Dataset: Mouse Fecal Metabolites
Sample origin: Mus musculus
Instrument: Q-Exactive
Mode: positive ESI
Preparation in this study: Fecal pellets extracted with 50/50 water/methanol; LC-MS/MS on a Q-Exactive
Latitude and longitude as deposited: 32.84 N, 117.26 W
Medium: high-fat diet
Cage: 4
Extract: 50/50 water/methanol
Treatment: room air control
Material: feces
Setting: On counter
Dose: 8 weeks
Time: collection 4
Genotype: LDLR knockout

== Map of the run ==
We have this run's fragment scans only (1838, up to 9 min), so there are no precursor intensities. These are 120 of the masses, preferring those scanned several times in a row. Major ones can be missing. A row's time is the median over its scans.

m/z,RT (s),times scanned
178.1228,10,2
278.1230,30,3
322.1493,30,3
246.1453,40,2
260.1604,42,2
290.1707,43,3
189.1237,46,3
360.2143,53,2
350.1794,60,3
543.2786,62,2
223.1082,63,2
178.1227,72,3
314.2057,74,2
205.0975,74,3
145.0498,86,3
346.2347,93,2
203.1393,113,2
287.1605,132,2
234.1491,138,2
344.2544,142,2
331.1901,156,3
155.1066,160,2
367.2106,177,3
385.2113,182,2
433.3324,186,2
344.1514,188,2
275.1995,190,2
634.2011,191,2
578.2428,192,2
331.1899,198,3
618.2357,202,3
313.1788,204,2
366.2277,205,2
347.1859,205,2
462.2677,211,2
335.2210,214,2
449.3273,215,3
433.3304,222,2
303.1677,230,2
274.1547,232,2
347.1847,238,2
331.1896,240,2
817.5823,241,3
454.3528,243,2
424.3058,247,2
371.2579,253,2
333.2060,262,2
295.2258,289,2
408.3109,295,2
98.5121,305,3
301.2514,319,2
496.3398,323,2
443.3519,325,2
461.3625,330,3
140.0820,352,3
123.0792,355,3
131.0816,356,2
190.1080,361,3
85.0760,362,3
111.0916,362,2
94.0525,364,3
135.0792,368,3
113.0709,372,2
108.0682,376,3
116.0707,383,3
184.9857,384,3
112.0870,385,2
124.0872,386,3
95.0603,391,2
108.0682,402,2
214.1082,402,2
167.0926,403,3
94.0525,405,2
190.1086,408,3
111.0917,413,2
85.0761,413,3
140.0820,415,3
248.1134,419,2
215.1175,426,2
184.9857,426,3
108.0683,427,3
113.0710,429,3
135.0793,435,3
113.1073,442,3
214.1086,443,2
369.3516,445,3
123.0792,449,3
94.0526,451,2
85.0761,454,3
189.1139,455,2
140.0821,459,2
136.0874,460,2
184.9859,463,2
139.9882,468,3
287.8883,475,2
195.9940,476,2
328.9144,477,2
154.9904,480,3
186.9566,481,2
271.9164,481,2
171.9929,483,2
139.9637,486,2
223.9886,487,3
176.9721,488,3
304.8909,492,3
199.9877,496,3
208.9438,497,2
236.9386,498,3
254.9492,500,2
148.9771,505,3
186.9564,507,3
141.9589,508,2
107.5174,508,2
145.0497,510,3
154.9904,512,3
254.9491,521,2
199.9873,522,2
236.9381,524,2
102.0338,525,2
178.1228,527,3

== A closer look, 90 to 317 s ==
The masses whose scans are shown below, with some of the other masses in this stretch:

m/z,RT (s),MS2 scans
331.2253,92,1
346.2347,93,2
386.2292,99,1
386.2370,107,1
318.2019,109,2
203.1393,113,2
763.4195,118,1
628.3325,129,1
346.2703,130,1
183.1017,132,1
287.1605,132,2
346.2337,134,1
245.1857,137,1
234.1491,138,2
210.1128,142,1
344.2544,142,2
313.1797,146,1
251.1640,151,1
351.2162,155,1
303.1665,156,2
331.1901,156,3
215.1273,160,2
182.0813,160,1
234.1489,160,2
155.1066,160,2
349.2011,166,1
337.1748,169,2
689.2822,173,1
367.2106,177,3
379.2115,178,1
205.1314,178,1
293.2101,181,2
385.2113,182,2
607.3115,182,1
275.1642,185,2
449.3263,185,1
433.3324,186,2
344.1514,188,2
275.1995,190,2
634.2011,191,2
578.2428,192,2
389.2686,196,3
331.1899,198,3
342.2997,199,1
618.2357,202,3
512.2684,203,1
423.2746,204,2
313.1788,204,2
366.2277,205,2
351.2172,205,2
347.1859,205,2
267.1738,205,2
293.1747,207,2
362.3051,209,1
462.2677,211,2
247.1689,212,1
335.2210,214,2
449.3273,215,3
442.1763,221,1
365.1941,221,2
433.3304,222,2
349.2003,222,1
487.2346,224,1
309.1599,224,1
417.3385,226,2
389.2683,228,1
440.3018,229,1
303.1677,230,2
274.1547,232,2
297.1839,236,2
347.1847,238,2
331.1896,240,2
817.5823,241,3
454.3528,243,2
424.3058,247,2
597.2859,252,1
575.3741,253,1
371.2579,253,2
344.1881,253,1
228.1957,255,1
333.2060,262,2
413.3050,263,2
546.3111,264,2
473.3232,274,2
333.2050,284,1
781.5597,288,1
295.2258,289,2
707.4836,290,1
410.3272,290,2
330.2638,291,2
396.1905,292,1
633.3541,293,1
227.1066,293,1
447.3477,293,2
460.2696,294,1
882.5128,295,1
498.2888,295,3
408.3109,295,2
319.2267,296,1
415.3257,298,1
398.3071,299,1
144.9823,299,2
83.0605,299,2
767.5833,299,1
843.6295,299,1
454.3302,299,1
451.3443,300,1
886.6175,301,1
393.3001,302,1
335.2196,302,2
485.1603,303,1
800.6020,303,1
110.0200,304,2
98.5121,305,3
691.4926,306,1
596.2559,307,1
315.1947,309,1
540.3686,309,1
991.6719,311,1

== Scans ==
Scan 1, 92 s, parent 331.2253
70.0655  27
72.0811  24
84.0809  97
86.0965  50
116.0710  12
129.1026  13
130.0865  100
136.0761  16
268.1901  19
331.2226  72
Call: Assigned product ions: 130.0865 C6H12NO2+, 86.0965 C5H12N+, 84.0809 C5H10N+. C16H31N2O5+; most likely C16H30N2O5 as [M+H]+. No structure assigned. Class: Carboxylic acids and derivatives.

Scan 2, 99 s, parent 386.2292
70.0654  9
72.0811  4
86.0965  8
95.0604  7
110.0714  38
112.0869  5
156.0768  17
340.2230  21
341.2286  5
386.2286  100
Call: Fragments: 340.2230 C17H30N3O4+, 156.0768 C6H10N3O2+, 110.0714 C5H8N3+, 95.0604 C5H7N2+, 86.0965 C5H12N+, 70.0654 C4H8N+. Best ion formula, uncertain: C18H32N3O6+.

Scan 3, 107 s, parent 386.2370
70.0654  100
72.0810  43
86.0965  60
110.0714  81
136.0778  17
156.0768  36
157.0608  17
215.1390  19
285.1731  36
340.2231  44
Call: Small ions: 86.0965 C5H12N+, 72.0810 C4H10N+, 70.0654 C4H8N+. Possible markers: 86.0965 (leucine or isoleucine immonium), 70.0654 (proline immonium).

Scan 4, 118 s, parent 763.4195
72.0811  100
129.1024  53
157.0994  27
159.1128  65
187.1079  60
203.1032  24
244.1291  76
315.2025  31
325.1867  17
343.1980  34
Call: Small ions: 72.0811 C4H10N+.

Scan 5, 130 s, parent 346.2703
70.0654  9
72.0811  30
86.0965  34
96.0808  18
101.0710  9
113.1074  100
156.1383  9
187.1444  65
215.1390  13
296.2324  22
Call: Small ions: 113.1074 C6H13N2+, 101.0710 C4H9N2O+, 96.0808 C6H10N+, 86.0965 C5H12N+, 72.0811 C4H10N+. Possible markers: 86.0965 (leucine or isoleucine immonium). Formula candidates: C17H36N3O4+ 0.23.

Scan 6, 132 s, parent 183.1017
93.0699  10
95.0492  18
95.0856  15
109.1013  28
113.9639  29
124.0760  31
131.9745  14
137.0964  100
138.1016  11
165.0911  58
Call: Assigned product ions: 165.0911 C10H13O2+, 137.0964 C9H13O+, 109.1013 C8H13+, 95.0856 C7H11+, 95.0492 C6H7O+, 93.0699 C7H9+. C10H15O3+; most likely C10H14O3 as [M+H]+. No structure assigned.

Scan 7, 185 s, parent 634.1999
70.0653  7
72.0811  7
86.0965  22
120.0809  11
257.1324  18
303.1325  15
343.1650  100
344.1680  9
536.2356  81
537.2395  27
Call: Small ions: 120.0809 C8H10N+, 86.0965 C5H12N+, 72.0811 C4H10N+, 70.0653 C4H8N+. Possible markers: 86.0965 (leucine or isoleucine immonium).

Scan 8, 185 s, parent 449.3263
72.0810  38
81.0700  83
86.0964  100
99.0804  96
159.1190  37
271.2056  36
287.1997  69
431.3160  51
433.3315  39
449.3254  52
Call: Precursor loses H2O to 431.3160. Small ions: 86.0964 C5H12N+, 81.0700 C6H9+, 72.0810 C4H10N+. Possible markers: 86.0964 (leucine or isoleucine immonium).

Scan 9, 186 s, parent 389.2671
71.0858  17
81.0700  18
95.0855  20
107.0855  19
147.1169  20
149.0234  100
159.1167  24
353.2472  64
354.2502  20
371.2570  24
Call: Precursor loses H2O to 371.2570, 2 H2O to 353.2472. Small ions: 159.1167 C12H15+, 147.1169 C11H15+, 107.0855 C8H11+, 95.0855 C7H11+, 81.0700 C6H9+.

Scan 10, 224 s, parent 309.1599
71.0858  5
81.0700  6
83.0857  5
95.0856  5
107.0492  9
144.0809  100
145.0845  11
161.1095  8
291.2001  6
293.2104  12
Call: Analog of FA 9:4 amide of tryptamine; mass difference +15.9949, +O. Likely C19H20N2O2, observed as [M+H]+. The link is tentative.

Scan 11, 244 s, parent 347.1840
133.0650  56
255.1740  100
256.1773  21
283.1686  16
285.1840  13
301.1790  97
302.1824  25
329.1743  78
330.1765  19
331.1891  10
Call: Assigned product ions: 329.1743 C20H25O4+, 301.1790 C19H25O3+, 255.1740 C18H23O+, 133.0650 C9H9O+. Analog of Gibberellin A12 (C=C1CC23CC1CCC2C1(C)CCCC(C)(C(=O)O)C1C3C(=O)O); mass difference +13.9793, +O -H2. Ion C20H27O5+, neutral C20H26O5. The formula is firmer than the structure.

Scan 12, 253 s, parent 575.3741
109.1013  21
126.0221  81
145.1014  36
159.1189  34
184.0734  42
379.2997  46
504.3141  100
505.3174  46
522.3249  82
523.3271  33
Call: Ion C29H55N2O7S+; neutral C29H51NO7S, RDBE 5; structure open.

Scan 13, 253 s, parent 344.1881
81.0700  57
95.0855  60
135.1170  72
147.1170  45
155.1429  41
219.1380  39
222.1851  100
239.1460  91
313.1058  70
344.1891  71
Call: Peaks explained: 239.1460 C14H23OS+, 222.1851 C14H24NO+. Ion formula C17H30NO4S+; adduct and structure open.

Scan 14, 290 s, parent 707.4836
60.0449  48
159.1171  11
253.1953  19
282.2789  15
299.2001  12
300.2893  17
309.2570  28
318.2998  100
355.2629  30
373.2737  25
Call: Best ion formula, uncertain: C39H67N2O9+.
Possible structures for C39H63NO9 [M+NH4]+ (probability):
C=C(C)C1CCC2(C(=O)O)CCC3(C)C(CCC4C5(C)CCC(OC(=O)CN(OC)C6OC(C)C(O)C(O)C6O)C(C)(C)C5CCC43C)C12 (0.35)
none of these (0.65)

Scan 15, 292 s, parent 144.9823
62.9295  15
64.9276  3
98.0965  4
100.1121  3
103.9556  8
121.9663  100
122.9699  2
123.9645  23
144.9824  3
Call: Likely inorganic or metal-containing ion.

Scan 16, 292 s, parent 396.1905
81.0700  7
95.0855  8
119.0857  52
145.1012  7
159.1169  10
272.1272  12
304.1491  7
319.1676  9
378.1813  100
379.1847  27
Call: Precursor loses H2O to 378.1813. Best ion formula, uncertain: C22H26N3O4+.

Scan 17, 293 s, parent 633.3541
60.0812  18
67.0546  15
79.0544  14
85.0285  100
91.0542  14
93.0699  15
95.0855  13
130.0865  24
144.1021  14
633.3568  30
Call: Small ions: 93.0699 C7H9+, 91.0542 C7H7+, 85.0285 C4H5O2+, 67.0546 C5H7+, 60.0812 C3H10N+. Possible markers: 85.0285 (the acylcarnitine marker).

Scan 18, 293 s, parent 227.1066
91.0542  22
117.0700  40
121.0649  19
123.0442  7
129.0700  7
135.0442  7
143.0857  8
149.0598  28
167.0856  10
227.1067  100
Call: Precursor loses C2H4O2 to 167.0856, C6H6 to 149.0598. [M+H]+ of C15H14O2; best candidate, uncertain: Pinosylvin methyl ether, COc1cc(O)cc(C=Cc2ccccc2)c1.
Possible structures for C15H14O2 [M+H]+ (probability):
Pinosylvin methyl ether, COc1cc(O)cc(C=Cc2ccccc2)c1 (0.65)
C=C1C(OC)=CC(=O)C1C=Cc1ccccc1 (0.04)
5-methoxy-2-[(E)-2-phenylethenyl]phenol, COc1ccc(C=Cc2ccccc2)c(O)c1 (0.03)
none of these (0.28)

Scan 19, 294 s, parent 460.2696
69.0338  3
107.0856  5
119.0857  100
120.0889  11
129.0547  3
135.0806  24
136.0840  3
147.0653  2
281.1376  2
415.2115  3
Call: Small ions: 119.0857 C9H11+. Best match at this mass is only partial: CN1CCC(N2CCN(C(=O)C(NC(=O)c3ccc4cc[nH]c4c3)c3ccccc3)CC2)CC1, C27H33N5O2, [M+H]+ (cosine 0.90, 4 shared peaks).

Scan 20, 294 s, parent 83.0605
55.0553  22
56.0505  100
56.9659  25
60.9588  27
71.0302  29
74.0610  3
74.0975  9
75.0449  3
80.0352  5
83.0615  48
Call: Precursor loses HCN to 56.0505. [M+H]+ of C4H6N2; best candidate, uncertain: Fomepizole, Cc1cn[nH]c1.

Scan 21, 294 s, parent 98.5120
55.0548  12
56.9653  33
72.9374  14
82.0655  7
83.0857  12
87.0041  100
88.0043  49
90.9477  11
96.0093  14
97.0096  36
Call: No confident match or formula.

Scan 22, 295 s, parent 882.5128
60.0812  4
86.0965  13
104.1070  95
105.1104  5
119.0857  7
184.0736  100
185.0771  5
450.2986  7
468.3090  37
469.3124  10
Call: Small ions: 119.0857 C9H11+, 104.1070 C5H14NO+, 86.0965 C5H12N+. Possible markers: 104.1070 (choline).

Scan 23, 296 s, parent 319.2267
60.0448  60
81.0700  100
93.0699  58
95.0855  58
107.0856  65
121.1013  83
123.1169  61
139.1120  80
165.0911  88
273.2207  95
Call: Precursor loses CH2O2 to 273.2207. C20H31O3+; most likely C20H30O3 as [M+H]+. No structure assigned.
Possible structures (probability):
Steviol, C=C1CC23CCC4C(C)(C(=O)O)CCCC4(C)C2CCC1(O)C3 as [M+H]+ (0.10)
Isosteviol, CC12CCC3C(CCC4C(C)(C(=O)O)CCCC34C)(CC1=O)C2 as [M+H]+ (0.08)
C=C1CCC2C(C)(C(=O)O)CCCC2(C)C1CCC(=CCO)CO as [M+H-H2O]+ (0.06)
C=C1CCC2C(C)(C(=O)O)CCCC2(C)C1CCC1=CCOC1 as [M+H]+ (0.03)
none of these (0.73)

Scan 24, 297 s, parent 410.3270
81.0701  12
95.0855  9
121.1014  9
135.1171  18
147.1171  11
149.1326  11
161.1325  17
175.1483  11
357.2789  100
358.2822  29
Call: [M+NH4]+ of C24H40O4; probably Deoxycholic acid, CC(CCC(=O)O)C1CCC2C3CCC4CC(O)CCC4(C)C3CC(O)C12C or a near isomer.
Possible structures for C24H40O4 [M+NH4]+ (probability):
Deoxycholic acid, CC(CCC(=O)O)C1CCC2C3CCC4CC(O)CCC4(C)C3CC(O)C12C (0.41)
Hyodeoxycholic acid, CC(CCC(=O)O)C1CCC2C3CC(O)C4CC(O)CCC4(C)C3CCC12C (0.08)
ChenoDeoxyCholic acid, CC(CCC(=O)O)C1CCC2C3C(O)CC4CC(O)CCC4(C)C3CCC12C (0.08)
CC(CCC(=O)O)C1CCC2C3CCC4CC(O)CCC4(C)C3C(O)CC12C (0.04)
11beta,12beta-Dihydroxy-5beta-cholan-24-oic Acid, CC(CCC(=O)O)C1CCC2C3CCC4CCCCC4(C)C3C(O)C(O)C12C (0.04)
none of these (0.35)

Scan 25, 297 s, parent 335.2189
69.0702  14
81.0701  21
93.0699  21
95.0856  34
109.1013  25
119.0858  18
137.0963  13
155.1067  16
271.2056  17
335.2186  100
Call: Small ions: 119.0858 C9H11+, 109.1013 C8H13+, 95.0856 C7H11+, 93.0699 C7H9+, 81.0701 C6H9+. Formula candidates: C20H31O4+ 0.40; C18H32NaO4+ 0.11.

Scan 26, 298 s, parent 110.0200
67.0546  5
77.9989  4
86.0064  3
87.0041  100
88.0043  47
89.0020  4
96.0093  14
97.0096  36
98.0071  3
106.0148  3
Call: Likely inorganic or metal-containing ion. A better scan would help confirm this.

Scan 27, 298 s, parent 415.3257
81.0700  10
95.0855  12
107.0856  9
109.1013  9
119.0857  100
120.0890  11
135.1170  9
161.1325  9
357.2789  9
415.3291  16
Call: Small ions: 161.1325 C12H17+, 135.1170 C10H15+, 119.0857 C9H11+, 95.0855 C7H11+, 81.0700 C6H9+.

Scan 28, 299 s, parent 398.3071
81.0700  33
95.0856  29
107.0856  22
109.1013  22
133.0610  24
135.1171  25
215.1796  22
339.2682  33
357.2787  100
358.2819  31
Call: Best ion formula, uncertain: C26H40NO2+.
Possible structures for C26H43NO4 [M+H-2H2O]+ (probability):
CC(=O)NC1CC2CC(O)CCC2(C)C2CCC3(C)C(C(C)CCC(=O)O)CCC3C12 (0.10)
CC(=O)NC1CCC2(C)C(C1)CC(O)C1C2CCC2(C)C(C(C)CCC(=O)O)CCC12 (in silico) (0.07)
none of these (0.83)

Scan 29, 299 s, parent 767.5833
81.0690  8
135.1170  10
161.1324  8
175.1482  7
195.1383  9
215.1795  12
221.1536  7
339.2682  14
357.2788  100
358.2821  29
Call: Assigned product ions: 357.2788 C24H37O2+, 339.2682 C24H35O+, 215.1795 C16H23+, 135.1170 C10H15+. C48H79O7+; most likely C48H78O7 as [M+H]+. No structure assigned.
Possible structures for C48H78O7 [M+H]+ (probability):
CC(CCC(=O)OC1CCC2(C)C(C1)CC(O)C1C2CCC2(C)C(C(C)CCC(=O)O)CCC12)C1CCC2C3C(O)CC4CC(O)CCC4(C)C3CCC12C (0.12)
CC(CCC(=O)OC1CCC2(C)C(CCC3C2CC(O)C2(C)C(C(C)CCC(=O)O)CCC32)C1)C1CCC2C3CCC4CC(O)CCC4(C)C3CC(O)C12C (0.08)
CC(CCC(=O)O)C1CCC2C3C(O)CC4CC(OC(=O)CCC(C)C5CCC6C7CCC8CC(O)CCC8(C)C7CC(O)C56C)CCC4(C)C3CCC12C (0.03)
CC(CCC(=O)OC1CCC2(C)C(C1)CC(O)C1C2CCC2(C)C(C(C)CCC(=O)O)CCC12)C1CCC2C3CC(O)C4CC(O)CCC4(C)C3CCC12C (0.03)
CC(CCC(=O)OC1CC2CC(O)CCC2(C)C2CCC3(C)C(C(C)CCC(=O)O)CCC3C12)C1CCC2C3C(O)CC4CC(O)CCC4(C)C3CCC12C (0.03)
none of these (0.71)

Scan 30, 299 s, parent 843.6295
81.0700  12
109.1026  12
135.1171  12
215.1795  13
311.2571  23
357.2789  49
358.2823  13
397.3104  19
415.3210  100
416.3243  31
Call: Small ions: 135.1171 C10H15+, 81.0700 C6H9+.

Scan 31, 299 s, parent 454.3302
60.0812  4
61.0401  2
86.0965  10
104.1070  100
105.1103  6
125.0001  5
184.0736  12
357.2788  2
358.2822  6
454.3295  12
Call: Probably LPC O-14:0, C22H48NO6P, as [M+H]+.

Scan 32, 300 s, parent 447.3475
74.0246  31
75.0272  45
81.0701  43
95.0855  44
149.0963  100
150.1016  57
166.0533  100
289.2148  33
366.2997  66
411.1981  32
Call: Best ion formula, uncertain: C28H47O4+. A better scan would help confirm this. Some main peaks are unassigned, so the spectrum may be mixed.

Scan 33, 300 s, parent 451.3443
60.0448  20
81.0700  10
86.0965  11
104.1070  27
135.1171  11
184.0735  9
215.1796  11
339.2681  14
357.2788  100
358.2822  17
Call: Small ions: 135.1171 C10H15+, 104.1070 C5H14NO+, 86.0965 C5H12N+, 81.0700 C6H9+, 60.0448 C2H6NO+. Possible markers: 104.1070 (choline).

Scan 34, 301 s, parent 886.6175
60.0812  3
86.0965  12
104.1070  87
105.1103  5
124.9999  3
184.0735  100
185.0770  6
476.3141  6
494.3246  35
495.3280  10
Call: Small ions: 104.1070 C5H14NO+, 86.0965 C5H12N+. Possible markers: 104.1070 (choline).

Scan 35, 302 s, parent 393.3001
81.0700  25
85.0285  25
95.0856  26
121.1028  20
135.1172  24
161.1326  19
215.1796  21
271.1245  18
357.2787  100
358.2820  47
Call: Precursor loses 2 H2O to 357.2787. Peaks explained: 357.2787 C24H37O2+, 95.0856 C7H11+, 85.0285 C4H5O2+, 81.0700 C6H9+. C24H41O4+; most likely C24H40O4 as [M+H]+. No structure assigned. Class: Steroids and steroid derivatives.
Possible structures (probability):
Hyodeoxycholic acid, CC(CCC(=O)O)C1CCC2C3CC(O)C4CC(O)CCC4(C)C3CCC12C as [M+H]+ (0.07)
1beta,3alpha-Dihydroxy-5beta-cholan-24-oic Acid, CC(CCC(=O)O)C1CCC2C3CCC4CC(O)CC(O)C4(C)C3CCC12C as [M+H]+ (0.06)
Deoxycholic acid, CC(CCC(=O)O)C1CCC2C3CCC4CC(O)CCC4(C)C3CC(O)C12C as [M+H]+ (0.06)
CC(CCC(=O)O)C1CCC(C)C2C(O)CC3CC(O)CCC3(C)C2CC(O)C1 as [M+H-H2O]+ (0.06)
CC(CCC(=O)O)C1CCC2C3CCC4CC(O)CCC4(C)C3C(O)CC12C as [M+H]+ (0.05)
none of these (0.70)

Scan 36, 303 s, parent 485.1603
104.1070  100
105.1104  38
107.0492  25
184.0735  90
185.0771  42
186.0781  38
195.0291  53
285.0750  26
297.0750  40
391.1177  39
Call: Small ions: 104.1070 C5H14NO+. Possible markers: 104.1070 (choline).

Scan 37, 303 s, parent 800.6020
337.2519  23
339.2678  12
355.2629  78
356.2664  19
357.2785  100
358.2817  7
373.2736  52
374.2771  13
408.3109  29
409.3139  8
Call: Best ion formula, uncertain: C48H82NO8+. Another ion of the same compound would help confirm this.

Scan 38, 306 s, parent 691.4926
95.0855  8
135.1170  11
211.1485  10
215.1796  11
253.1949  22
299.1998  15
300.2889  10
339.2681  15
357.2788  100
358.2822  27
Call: Small ions: 135.1170 C10H15+, 95.0855 C7H11+.

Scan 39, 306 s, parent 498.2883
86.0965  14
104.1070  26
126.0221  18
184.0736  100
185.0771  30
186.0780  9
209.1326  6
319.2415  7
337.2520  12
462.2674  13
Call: Precursor loses 2 H2O to 462.2674. Small ions: 104.1070 C5H14NO+, 86.0965 C5H12N+. Possible markers: 104.1070 (choline).

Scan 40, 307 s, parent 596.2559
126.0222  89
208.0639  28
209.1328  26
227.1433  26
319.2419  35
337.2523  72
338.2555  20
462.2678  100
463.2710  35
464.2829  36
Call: Tentatively 3-Sulfocholyltaurine, CC(CCC(=O)NCCS(=O)(=O)O)C1CCC2C3C(O)CC4CC(OS(=O)(=O)O)CCC4(C)C3CC(O)C12C or a related isomer (C26H45NO10S2, [M+H]+).
Possible structures for C26H45NO10S2 [M+H]+ (probability):
3-Sulfocholyltaurine, CC(CCC(=O)NCCS(=O)(=O)O)C1CCC2C3C(O)CC4CC(OS(=O)(=O)O)CCC4(C)C3CC(O)C12C (0.17)
CC(CCC(=O)NCCS(=O)(=O)O)C1CCC2C3C(OS(=O)(=O)O)CC4CC(O)CCC4(C)C3CC(O)C12C (0.09)
CC(CCC(=O)NCCS(=O)(=O)O)C1CCC2C3C(OS(=O)(=O)O)C(O)C4CC(O)CCC4(C)C3CCC12C (0.05)
none of these (0.69)

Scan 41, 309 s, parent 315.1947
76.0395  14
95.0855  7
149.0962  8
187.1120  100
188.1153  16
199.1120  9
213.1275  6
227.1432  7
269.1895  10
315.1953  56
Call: Precursor loses CH2O2 to 269.1895. Tentatively CC(C)c1ccc2c(c1)C(=O)CC1C(C)(C(=O)O)CCCC21C or a related isomer (C20H26O3, [M+H]+). A better scan would help confirm this.
Possible structures for C20H26O3 [M+H]+ (probability):
CC(C)c1ccc2c(c1)C(=O)CC1C(C)(C(=O)O)CCCC21C (0.42)
CC(C)c1ccc2c(c1)C(=O)CC1C(C)(OC=O)CCCC21C (0.06)
CC(C)c1ccc2c(c1)C(=O)CC1(C)C(C(=O)O)CCCC21C (0.04)
none of these (0.48)

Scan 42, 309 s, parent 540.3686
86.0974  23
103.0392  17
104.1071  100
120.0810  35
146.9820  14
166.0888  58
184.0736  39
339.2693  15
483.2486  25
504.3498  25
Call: Precursor loses 2 H2O to 504.3498. Small ions: 120.0810 C8H10N+, 104.1071 C5H14NO+, 103.0392 C4H7O3+, 86.0974 C5H12N+. Possible markers: 120.0810 (phenylalanine immonium), 104.1071 (choline).

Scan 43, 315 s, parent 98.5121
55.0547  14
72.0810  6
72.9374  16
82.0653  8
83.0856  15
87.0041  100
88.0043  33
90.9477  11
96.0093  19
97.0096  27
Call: Unassigned.

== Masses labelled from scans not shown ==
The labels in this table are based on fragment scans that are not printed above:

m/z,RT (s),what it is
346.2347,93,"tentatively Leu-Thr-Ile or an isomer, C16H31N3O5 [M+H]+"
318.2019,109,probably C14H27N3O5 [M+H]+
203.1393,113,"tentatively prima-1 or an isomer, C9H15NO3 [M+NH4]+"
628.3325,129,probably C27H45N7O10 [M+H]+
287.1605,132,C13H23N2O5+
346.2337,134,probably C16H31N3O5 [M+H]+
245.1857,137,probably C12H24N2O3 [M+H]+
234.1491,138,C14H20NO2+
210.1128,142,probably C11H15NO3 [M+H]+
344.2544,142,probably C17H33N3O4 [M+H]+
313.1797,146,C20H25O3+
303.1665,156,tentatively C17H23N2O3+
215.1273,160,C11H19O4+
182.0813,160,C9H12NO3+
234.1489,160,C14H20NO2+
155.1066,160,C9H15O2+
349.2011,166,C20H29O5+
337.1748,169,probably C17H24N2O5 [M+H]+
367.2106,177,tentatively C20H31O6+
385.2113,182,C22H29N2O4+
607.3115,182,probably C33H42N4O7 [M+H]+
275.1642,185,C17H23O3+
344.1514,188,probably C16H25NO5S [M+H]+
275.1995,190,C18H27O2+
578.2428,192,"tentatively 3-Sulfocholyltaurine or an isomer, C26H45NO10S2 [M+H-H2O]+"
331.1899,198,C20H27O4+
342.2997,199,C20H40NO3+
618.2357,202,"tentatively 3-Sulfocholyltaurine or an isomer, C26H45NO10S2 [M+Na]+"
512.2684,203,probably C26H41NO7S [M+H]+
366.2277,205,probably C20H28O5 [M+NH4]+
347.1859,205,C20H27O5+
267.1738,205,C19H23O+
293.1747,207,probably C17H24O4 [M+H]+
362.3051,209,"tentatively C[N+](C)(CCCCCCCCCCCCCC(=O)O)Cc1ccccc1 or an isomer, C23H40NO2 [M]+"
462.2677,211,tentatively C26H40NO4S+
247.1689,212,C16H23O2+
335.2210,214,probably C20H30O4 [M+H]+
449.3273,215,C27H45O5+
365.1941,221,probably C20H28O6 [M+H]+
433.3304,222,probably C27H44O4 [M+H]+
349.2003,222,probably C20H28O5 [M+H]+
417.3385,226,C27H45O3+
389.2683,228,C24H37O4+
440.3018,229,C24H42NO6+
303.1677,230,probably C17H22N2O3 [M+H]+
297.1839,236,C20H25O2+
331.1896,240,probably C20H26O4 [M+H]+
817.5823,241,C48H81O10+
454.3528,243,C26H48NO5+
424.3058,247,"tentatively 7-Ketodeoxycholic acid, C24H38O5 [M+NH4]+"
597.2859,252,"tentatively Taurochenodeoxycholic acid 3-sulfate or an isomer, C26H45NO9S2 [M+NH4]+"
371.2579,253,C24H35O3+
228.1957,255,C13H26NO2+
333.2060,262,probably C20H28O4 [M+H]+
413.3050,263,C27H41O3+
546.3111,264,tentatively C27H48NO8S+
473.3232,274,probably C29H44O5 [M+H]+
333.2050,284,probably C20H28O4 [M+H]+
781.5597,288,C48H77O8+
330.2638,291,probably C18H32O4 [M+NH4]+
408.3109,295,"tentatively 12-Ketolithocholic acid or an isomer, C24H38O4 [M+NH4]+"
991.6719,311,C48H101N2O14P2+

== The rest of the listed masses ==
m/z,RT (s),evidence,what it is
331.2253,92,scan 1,probably C16H30N2O5 [M+H]+
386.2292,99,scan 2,tentatively C18H32N3O6+
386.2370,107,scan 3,not assigned
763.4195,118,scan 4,not assigned
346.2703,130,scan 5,not assigned
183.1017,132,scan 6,probably C10H14O3 [M+H]+
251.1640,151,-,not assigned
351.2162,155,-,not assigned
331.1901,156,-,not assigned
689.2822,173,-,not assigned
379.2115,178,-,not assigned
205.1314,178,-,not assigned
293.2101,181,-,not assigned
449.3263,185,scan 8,not assigned
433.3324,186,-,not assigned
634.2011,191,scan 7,not assigned
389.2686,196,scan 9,not assigned
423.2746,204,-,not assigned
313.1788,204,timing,probably [M+H-2H2O]+ of the molecule that gives 366.2277 (C20H28O5)
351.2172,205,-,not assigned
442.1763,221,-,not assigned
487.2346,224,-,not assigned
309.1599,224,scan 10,probably C19H20N2O2 [M+H]+
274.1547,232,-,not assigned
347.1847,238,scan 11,C20H27O5+
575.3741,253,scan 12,C29H55N2O7S+
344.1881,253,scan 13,C17H30NO4S+
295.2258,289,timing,probably [M+H-H2O]+ of the molecule that gives 330.2638 (C18H32O4)
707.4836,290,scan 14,tentatively C39H67N2O9+
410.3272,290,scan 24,"likely Deoxycholic acid or an isomer, C24H40O4 [M+NH4]+"
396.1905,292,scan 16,tentatively C22H26N3O4+
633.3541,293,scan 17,not assigned
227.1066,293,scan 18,"tentatively Pinosylvin methyl ether, C15H14O2 [M+H]+"
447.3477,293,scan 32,tentatively C28H47O4+ (the spectrum may be mixed)
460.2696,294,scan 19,not assigned
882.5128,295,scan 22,not assigned
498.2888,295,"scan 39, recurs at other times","not assigned (perhaps background, or a peak's tail)"
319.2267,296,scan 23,probably C20H30O3 [M+H]+
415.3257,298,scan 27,not assigned
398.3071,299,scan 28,tentatively C26H40NO2+
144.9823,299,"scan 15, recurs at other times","probably an inorganic or metal-containing ion (perhaps background, or a peak's tail)"
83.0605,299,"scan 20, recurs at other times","tentatively Fomepizole, C4H6N2 [M+H]+ (perhaps background, or a peak's tail)"
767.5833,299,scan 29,probably C48H78O7 [M+H]+
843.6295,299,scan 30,not assigned
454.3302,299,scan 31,"likely LPC O-14:0, C22H48NO6P [M+H]+"
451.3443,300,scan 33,not assigned
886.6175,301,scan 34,not assigned
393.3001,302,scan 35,probably C24H40O4 [M+H]+
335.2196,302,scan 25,not assigned
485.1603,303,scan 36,not assigned
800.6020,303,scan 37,tentatively C48H82NO8+
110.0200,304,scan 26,probably an inorganic or metal-containing ion
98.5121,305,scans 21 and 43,not assigned
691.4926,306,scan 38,not assigned
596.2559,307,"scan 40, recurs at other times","tentatively 3-Sulfocholyltaurine or an isomer, C26H45NO10S2 [M+H]+ (perhaps background, or a peak's tail)"
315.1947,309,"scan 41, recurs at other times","tentatively CC(C)c1ccc2c(c1)C(=O)CC1C(C)(C(=O)O)CCCC21C or an isomer, C20H26O3 [M+H]+ (perhaps background, or a peak's tail)"
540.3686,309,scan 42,not assigned

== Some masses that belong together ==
- At 205 s, 2 masses probably come from one molecule, C20H28O5: 366.2277 [M+NH4]+ and 313.1788 [M+H-2H2O]+.
- At 291 s, 2 masses probably come from one molecule, C18H32O4: 330.2638 [M+NH4]+ and 295.2258 [M+H-H2O]+.